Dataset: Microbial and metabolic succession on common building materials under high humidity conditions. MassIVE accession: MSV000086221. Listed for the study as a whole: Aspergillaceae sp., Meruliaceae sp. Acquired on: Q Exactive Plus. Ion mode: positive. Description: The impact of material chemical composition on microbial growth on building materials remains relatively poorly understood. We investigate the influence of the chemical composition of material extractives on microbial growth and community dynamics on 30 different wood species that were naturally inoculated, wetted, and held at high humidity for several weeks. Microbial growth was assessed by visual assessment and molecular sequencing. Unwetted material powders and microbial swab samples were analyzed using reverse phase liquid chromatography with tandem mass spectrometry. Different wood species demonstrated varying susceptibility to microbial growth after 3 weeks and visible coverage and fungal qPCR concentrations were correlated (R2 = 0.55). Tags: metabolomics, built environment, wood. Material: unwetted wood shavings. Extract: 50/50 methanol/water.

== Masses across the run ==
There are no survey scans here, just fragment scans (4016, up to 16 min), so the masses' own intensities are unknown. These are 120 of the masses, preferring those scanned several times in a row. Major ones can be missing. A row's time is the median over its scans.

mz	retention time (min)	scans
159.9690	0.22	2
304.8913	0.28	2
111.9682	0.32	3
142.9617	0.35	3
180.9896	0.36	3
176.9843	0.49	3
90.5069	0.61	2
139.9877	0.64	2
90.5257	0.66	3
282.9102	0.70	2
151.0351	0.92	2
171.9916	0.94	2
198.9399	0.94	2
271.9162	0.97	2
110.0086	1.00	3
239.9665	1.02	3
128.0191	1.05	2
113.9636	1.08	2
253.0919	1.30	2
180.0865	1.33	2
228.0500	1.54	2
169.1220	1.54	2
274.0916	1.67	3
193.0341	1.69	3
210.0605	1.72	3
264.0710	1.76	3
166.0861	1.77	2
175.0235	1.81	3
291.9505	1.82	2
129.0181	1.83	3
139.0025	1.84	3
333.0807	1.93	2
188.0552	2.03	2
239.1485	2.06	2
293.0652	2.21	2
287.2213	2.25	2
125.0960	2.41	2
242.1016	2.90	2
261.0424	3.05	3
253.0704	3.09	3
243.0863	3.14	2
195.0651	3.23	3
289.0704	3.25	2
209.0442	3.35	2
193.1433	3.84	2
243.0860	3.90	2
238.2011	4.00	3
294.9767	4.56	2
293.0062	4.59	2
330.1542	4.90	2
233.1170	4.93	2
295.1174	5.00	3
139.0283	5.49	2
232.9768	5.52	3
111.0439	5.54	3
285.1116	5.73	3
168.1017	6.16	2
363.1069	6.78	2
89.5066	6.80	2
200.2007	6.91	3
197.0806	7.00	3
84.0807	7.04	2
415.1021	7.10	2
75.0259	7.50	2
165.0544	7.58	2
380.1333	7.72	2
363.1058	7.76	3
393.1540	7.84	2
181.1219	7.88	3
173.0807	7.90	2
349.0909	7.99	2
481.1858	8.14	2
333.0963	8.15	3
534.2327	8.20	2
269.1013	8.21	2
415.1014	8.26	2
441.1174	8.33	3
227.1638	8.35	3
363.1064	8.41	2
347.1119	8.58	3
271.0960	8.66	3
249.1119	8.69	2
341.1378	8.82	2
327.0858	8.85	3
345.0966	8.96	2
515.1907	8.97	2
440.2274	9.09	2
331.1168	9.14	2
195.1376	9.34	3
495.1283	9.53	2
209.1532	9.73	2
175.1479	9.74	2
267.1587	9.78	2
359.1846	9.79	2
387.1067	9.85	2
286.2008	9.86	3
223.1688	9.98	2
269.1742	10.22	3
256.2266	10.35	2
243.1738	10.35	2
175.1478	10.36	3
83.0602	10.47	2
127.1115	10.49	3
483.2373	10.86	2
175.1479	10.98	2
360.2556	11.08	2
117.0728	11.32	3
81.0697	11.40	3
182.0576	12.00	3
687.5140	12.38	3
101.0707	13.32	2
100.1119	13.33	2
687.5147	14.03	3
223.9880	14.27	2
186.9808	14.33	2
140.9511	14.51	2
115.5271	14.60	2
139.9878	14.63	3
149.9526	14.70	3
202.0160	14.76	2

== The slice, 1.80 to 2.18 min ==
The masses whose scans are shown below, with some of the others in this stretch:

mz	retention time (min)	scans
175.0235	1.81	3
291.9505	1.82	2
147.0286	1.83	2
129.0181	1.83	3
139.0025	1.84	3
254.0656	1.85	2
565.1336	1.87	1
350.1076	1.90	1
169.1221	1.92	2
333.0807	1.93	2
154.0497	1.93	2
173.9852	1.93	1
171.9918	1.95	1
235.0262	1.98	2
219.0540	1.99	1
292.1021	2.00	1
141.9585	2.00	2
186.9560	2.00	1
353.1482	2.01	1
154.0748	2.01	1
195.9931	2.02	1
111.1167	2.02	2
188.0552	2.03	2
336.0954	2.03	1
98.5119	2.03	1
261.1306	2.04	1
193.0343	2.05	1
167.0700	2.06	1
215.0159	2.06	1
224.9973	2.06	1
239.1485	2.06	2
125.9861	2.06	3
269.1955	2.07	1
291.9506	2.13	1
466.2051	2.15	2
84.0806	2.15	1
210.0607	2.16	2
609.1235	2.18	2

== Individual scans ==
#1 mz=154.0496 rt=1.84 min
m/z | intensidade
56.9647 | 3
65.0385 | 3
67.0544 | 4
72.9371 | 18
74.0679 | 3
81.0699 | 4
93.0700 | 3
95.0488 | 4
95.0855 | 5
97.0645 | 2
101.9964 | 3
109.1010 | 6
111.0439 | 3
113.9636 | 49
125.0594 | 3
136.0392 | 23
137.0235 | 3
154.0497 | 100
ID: Likely formula C7H7NO3 ([M+H]+, ion C7H8NO3+).

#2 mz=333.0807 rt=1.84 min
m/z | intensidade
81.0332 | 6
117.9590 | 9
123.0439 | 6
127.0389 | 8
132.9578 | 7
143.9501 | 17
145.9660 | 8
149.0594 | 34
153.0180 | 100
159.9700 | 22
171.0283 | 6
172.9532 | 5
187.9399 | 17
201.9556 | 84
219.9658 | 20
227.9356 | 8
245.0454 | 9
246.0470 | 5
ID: Likely formula C13H16O10 ([M+H]+, ion C13H17O10+). Much of the strong signal is not assigned to this ion.

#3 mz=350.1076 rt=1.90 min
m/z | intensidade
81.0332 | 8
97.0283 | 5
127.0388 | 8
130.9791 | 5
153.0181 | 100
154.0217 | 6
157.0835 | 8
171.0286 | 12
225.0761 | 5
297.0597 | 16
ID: Elutes with scan 2, and together they fit one molecule, C13H16O10, as [M+H]+ there and [M+NH4]+ here. That would make the ion C13H20NO10+.
Chance of each structure for C13H16O10 [M+NH4]+:
- 6-O-galloyl-glucose, O=C(OCC1OC(O)C(O)C(O)C1O)c1cc(O)c(O)c(O)c1: 0.17
- 6-O-Galloylglucose, O=CC(O)C(O)C(O)C(O)COC(=O)c1cc(O)c(O)c(O)c1: 0.04
- other: 0.79
Annotated peaks:
- 297.0597 = C13H13O8+ loss of 2 H2O + NH3
- 225.0761 = C11H13O5+
- 171.0286 = C7H7O5+
- 153.0181 = C7H5O4+
- 127.0388 = C6H7O3+
- 97.0283 = C5H5O2+
- 81.0332 = C5H5O+

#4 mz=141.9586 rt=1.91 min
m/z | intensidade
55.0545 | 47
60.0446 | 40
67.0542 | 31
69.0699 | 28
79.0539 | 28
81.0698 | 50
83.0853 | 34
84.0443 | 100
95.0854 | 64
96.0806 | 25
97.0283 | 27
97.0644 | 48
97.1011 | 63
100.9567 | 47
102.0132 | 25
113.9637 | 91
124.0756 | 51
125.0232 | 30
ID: Reads as iron adduct ion (FeC3H4NO2+).

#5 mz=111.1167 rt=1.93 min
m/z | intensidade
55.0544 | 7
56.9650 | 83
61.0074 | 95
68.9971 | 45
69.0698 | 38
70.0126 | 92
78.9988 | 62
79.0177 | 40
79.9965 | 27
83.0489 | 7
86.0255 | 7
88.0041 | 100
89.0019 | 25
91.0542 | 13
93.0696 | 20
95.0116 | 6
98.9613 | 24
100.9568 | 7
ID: Best ion formula, uncertain: C8H15+. A better scan would help confirm this. Much of the strong signal is not assigned to this ion.

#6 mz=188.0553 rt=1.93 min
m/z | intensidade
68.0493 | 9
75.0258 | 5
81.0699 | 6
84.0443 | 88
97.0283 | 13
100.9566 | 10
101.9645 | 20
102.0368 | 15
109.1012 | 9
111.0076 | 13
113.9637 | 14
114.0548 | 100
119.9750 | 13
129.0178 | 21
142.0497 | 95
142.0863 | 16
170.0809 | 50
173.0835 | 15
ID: Composition C7H10NO5+; not identified further.
Annotated peaks:
- 142.0497 = C6H8NO3+ loss of CH2O2
- 129.0178 = C5H5O4+ loss of C2H5NO
- 114.0548 = C5H8NO2+ loss of C2H2O3
- 111.0076 = C5H3O3+ loss of C2H7NO2
- 97.0283 = C5H5O2+ loss of C2H5NO3
- 84.0443 = C4H6NO+
- 81.0699 = C6H9+
- 68.0493 = C4H6N+

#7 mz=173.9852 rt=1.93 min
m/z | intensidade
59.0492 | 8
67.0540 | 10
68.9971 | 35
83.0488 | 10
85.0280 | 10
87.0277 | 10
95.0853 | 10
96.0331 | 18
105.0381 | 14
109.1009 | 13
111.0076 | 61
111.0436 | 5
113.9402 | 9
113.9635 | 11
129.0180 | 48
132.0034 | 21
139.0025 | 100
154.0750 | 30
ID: Losses from the precursor: C2H4O2 to 113.9635. Small ions: 111.0076 C5H3O3+. No confident formula. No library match.

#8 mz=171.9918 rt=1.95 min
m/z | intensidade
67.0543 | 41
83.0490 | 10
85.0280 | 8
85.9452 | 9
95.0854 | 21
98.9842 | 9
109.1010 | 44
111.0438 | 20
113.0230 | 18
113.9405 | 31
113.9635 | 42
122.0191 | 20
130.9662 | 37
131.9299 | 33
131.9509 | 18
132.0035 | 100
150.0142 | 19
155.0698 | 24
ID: No confident formula. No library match.

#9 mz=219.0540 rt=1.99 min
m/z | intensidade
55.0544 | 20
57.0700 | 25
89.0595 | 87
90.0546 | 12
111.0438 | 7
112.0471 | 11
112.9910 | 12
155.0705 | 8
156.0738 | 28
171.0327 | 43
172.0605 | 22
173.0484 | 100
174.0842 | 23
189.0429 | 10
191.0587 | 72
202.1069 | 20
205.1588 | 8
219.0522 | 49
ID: Losses from the precursor: CO to 191.0587, CH2O2 to 173.0484. Small ions: 155.0705 C8H11O3+, 111.0438 C6H7O2+, 90.0546 C3H8NO2+, 89.0595 C4H9O2+, 57.0700 C4H9+, 55.0544 C4H7+. Possible markers: 89.0595 (polyethylene glycol unit). Candidate ion formulas, none certain: C6H11N4O3S+, score 0.27. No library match.

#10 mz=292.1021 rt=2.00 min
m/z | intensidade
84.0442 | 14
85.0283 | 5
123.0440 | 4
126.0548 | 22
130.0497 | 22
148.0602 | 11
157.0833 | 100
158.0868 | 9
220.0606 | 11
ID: Likely formula C11H17NO8 ([M+H]+, ion C11H18NO8+). Much of the strong signal is not assigned to this ion.

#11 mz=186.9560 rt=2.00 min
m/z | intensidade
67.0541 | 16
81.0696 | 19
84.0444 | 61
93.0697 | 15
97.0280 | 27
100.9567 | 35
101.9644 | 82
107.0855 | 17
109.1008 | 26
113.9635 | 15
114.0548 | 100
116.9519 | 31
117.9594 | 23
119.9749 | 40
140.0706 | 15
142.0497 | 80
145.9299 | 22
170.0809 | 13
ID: Likely inorganic or metal-containing ion. A better scan would help confirm this.

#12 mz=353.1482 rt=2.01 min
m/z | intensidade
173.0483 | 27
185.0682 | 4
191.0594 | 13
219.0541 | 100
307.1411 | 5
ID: Candidate ion formulas, none certain: C12H25N4O6S+, score 0.16. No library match.

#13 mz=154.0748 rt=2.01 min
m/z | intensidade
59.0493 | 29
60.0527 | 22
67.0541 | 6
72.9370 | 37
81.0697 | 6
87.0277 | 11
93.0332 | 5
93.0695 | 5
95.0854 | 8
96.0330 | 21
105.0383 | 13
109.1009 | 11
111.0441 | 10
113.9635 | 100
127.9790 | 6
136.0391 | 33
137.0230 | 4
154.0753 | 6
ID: Small ions: 111.0441 C6H7O2+, 81.0697 C6H9+, 59.0493 C3H7O+. No confident formula. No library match.

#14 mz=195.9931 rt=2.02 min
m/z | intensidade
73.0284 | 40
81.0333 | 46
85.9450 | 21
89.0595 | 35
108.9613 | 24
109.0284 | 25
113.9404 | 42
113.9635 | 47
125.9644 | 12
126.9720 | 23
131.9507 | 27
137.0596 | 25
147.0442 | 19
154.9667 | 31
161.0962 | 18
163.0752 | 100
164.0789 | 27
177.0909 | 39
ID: No confident formula. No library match.

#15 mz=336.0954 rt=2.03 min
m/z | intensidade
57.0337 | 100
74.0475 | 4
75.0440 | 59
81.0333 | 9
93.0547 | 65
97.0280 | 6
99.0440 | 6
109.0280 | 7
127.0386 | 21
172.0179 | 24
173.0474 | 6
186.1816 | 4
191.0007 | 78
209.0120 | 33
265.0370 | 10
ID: Tentatively O=S(=O)(O)CC1OC(OCC(O)CO)C(O)C(O)C1O or a related isomer (C9H18O10S, [M+NH4]+). Class: Glycerolipids.
Annotated peaks:
- 265.0370 = C9H13O7S+
- 209.0120 = C6H9O6S+
- 191.0007 = C6H7O5S+
- 172.0179 = C7H8O3S+•
- 127.0386 = C6H7O3+
- 109.0280 = C6H5O2+
- 99.0440 = C5H7O2+
- 97.0280 = C5H5O2+
- 93.0547 = C3H9O3+
- 81.0333 = C5H5O+
- 75.0440 = C3H7O2+
- 57.0337 = C3H5O+

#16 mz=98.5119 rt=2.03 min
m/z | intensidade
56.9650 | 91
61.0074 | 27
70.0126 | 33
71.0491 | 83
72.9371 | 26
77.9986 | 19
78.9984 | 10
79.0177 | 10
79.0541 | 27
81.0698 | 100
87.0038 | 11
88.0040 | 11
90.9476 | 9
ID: No confident formula. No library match.

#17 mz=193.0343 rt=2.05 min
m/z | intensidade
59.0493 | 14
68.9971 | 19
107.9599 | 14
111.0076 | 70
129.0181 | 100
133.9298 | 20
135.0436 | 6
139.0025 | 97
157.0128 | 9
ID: C6H8O7, [M+H]+: Citric acid or an isomer (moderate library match). O=C(O)CC(O)(CC(=O)O)C(=O)O.
Annotated peaks:
- 157.0128 = C6H5O5+ loss of 2 H2O
- 129.0181 = C5H5O4+ loss of CH2O2 + H2O
- 111.0076 = C5H3O3+
- 68.9971 = C3HO2+

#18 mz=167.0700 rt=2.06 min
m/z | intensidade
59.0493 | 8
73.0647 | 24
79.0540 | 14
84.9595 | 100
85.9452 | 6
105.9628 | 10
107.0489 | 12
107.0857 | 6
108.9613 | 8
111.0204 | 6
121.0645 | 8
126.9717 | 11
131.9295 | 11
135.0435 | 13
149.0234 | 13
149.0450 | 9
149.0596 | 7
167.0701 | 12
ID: Composition C9H11O3+; not identified further. May be an in-source fragment. Much of the strong signal is not assigned to this ion.

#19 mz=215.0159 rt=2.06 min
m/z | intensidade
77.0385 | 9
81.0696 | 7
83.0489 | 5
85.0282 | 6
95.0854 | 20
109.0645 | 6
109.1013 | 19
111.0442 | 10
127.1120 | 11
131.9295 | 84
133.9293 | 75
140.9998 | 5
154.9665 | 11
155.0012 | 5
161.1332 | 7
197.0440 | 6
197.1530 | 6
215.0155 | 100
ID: Comes out with scan 17, and together they fit one molecule, C6H8O7, as [M+H]+ there and [M+Na]+ here. The ion is then C6H8NaO7+.

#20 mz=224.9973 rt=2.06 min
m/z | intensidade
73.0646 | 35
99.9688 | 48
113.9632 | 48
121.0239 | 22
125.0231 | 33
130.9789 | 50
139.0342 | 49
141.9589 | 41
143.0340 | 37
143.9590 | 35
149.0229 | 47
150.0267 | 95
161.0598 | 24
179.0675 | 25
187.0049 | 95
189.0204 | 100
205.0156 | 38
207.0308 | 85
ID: Losses from the precursor: HCl to 189.0204. Small ions: 125.0231 C6H5O3+. No confident formula. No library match.

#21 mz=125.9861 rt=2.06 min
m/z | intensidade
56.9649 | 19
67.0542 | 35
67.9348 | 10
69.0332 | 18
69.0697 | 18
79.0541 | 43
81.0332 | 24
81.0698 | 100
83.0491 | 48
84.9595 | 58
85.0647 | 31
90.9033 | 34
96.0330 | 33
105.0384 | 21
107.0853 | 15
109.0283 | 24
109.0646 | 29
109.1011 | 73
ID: No confident formula. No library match.

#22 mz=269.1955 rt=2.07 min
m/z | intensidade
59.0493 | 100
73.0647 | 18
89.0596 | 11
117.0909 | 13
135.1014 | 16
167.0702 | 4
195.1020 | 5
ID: Composition C12H29O6+; not identified further. Class: Organooxygen compounds.
Annotated peaks:
- 135.1014 = C6H15O3+
- 117.0909 = C6H13O2+
- 89.0596 = C4H9O2+
- 73.0647 = C4H9O+
- 59.0493 = C3H7O+

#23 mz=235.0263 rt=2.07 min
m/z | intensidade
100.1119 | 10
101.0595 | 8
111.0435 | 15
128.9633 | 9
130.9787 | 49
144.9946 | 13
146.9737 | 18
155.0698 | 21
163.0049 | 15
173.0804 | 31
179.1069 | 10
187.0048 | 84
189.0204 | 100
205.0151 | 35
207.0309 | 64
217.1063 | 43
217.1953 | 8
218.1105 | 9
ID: Reads as iron adduct ion (FeC7H15O5+).

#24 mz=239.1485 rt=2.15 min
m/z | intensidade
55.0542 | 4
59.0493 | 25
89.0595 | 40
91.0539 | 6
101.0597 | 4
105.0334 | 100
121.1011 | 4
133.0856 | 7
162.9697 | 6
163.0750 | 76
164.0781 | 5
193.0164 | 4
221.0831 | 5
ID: Tentatively pentaethylene glycol, OCCOCCOCCOCCOCCO (C10H22O6, [M+H]+).
Chance of each structure for C10H22O6 [M+H]+:
- pentaethylene glycol, OCCOCCOCCOCCOCCO: 0.51
- other: 0.49
Annotated peaks:
- 133.0856 = C6H13O3+
- 121.1011 = C9H13+
- 105.0334 = C7H5O+
- 101.0597 = C5H9O2+
- 91.0539 = C7H7+
- 89.0595 = C4H9O2+
- 59.0493 = C3H7O+
- 55.0542 = C4H7+

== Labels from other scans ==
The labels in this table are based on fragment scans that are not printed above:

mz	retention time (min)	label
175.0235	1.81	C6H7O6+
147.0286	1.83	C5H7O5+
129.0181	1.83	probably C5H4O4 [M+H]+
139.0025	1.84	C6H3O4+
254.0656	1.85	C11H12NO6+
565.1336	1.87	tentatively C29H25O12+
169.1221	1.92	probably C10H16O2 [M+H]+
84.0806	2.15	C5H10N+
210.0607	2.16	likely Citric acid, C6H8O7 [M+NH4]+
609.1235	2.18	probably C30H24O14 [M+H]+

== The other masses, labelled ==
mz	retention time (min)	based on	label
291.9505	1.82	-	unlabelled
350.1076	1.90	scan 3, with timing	probably [M+NH4]+ of the molecule that gives 333.0807 (C13H16O10)
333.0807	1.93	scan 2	probably C13H16O10 [M+H]+ (the spectrum may be mixed)
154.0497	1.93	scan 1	probably C7H7NO3 [M+H]+
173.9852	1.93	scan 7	unlabelled
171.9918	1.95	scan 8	unlabelled
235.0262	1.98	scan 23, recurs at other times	probably an iron adduct ion (perhaps background, or a peak's tail)
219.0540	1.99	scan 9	unlabelled
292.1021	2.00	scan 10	probably C11H17NO8 [M+H]+ (the spectrum may be mixed)
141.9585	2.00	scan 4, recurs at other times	probably an iron adduct ion (perhaps background, or a peak's tail)
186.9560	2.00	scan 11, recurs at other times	probably an inorganic or metal-containing ion (perhaps background, or a peak's tail)
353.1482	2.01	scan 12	unlabelled
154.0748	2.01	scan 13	unlabelled
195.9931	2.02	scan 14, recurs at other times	unlabelled (perhaps background, or a peak's tail)
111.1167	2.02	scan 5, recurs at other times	tentatively C8H15+ (the spectrum may be mixed) (perhaps background, or a peak's tail)
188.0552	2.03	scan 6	C7H10NO5+
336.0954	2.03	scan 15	tentatively O=S(=O)(O)CC1OC(OCC(O)CO)C(O)C(O)C1O or an isomer, C9H18O10S [M+NH4]+
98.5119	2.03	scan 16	unlabelled
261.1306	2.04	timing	probably [M+Na]+ of the molecule that gives 239.1485 (tentatively pentaethylene glycol), usually a lab contaminant
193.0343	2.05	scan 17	tentatively Citric acid or an isomer, C6H8O7 [M+H]+
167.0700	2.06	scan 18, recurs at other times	probably C9H11O3+ (the spectrum may be mixed) (perhaps background, or a peak's tail)
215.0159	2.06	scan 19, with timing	probably [M+Na]+ of the molecule that gives 193.0343 (tentatively Citric acid or an isomer)
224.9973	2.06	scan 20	unlabelled
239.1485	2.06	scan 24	tentatively pentaethylene glycol, C10H22O6 [M+H]+, usually a lab contaminant
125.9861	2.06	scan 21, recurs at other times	unlabelled (perhaps background, or a peak's tail)
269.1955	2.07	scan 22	C12H29O6+
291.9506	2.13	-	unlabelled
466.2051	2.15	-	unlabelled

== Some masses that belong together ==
- At 1.93 min, 2 masses probably come from one molecule, C13H16O10: 333.0807 [M+H]+ and 350.1076 [M+NH4]+.
- At 2.05 min, 2 masses probably come from one molecule, tentatively Citric acid or an isomer (C6H8O7): 193.0343 [M+H]+ and 215.0159 [M+Na]+.
- At 2.06 min, 2 masses probably come from one molecule, tentatively pentaethylene glycol (C10H22O6), usually a lab contaminant: 239.1485 [M+H]+ and 261.1306 [M+Na]+.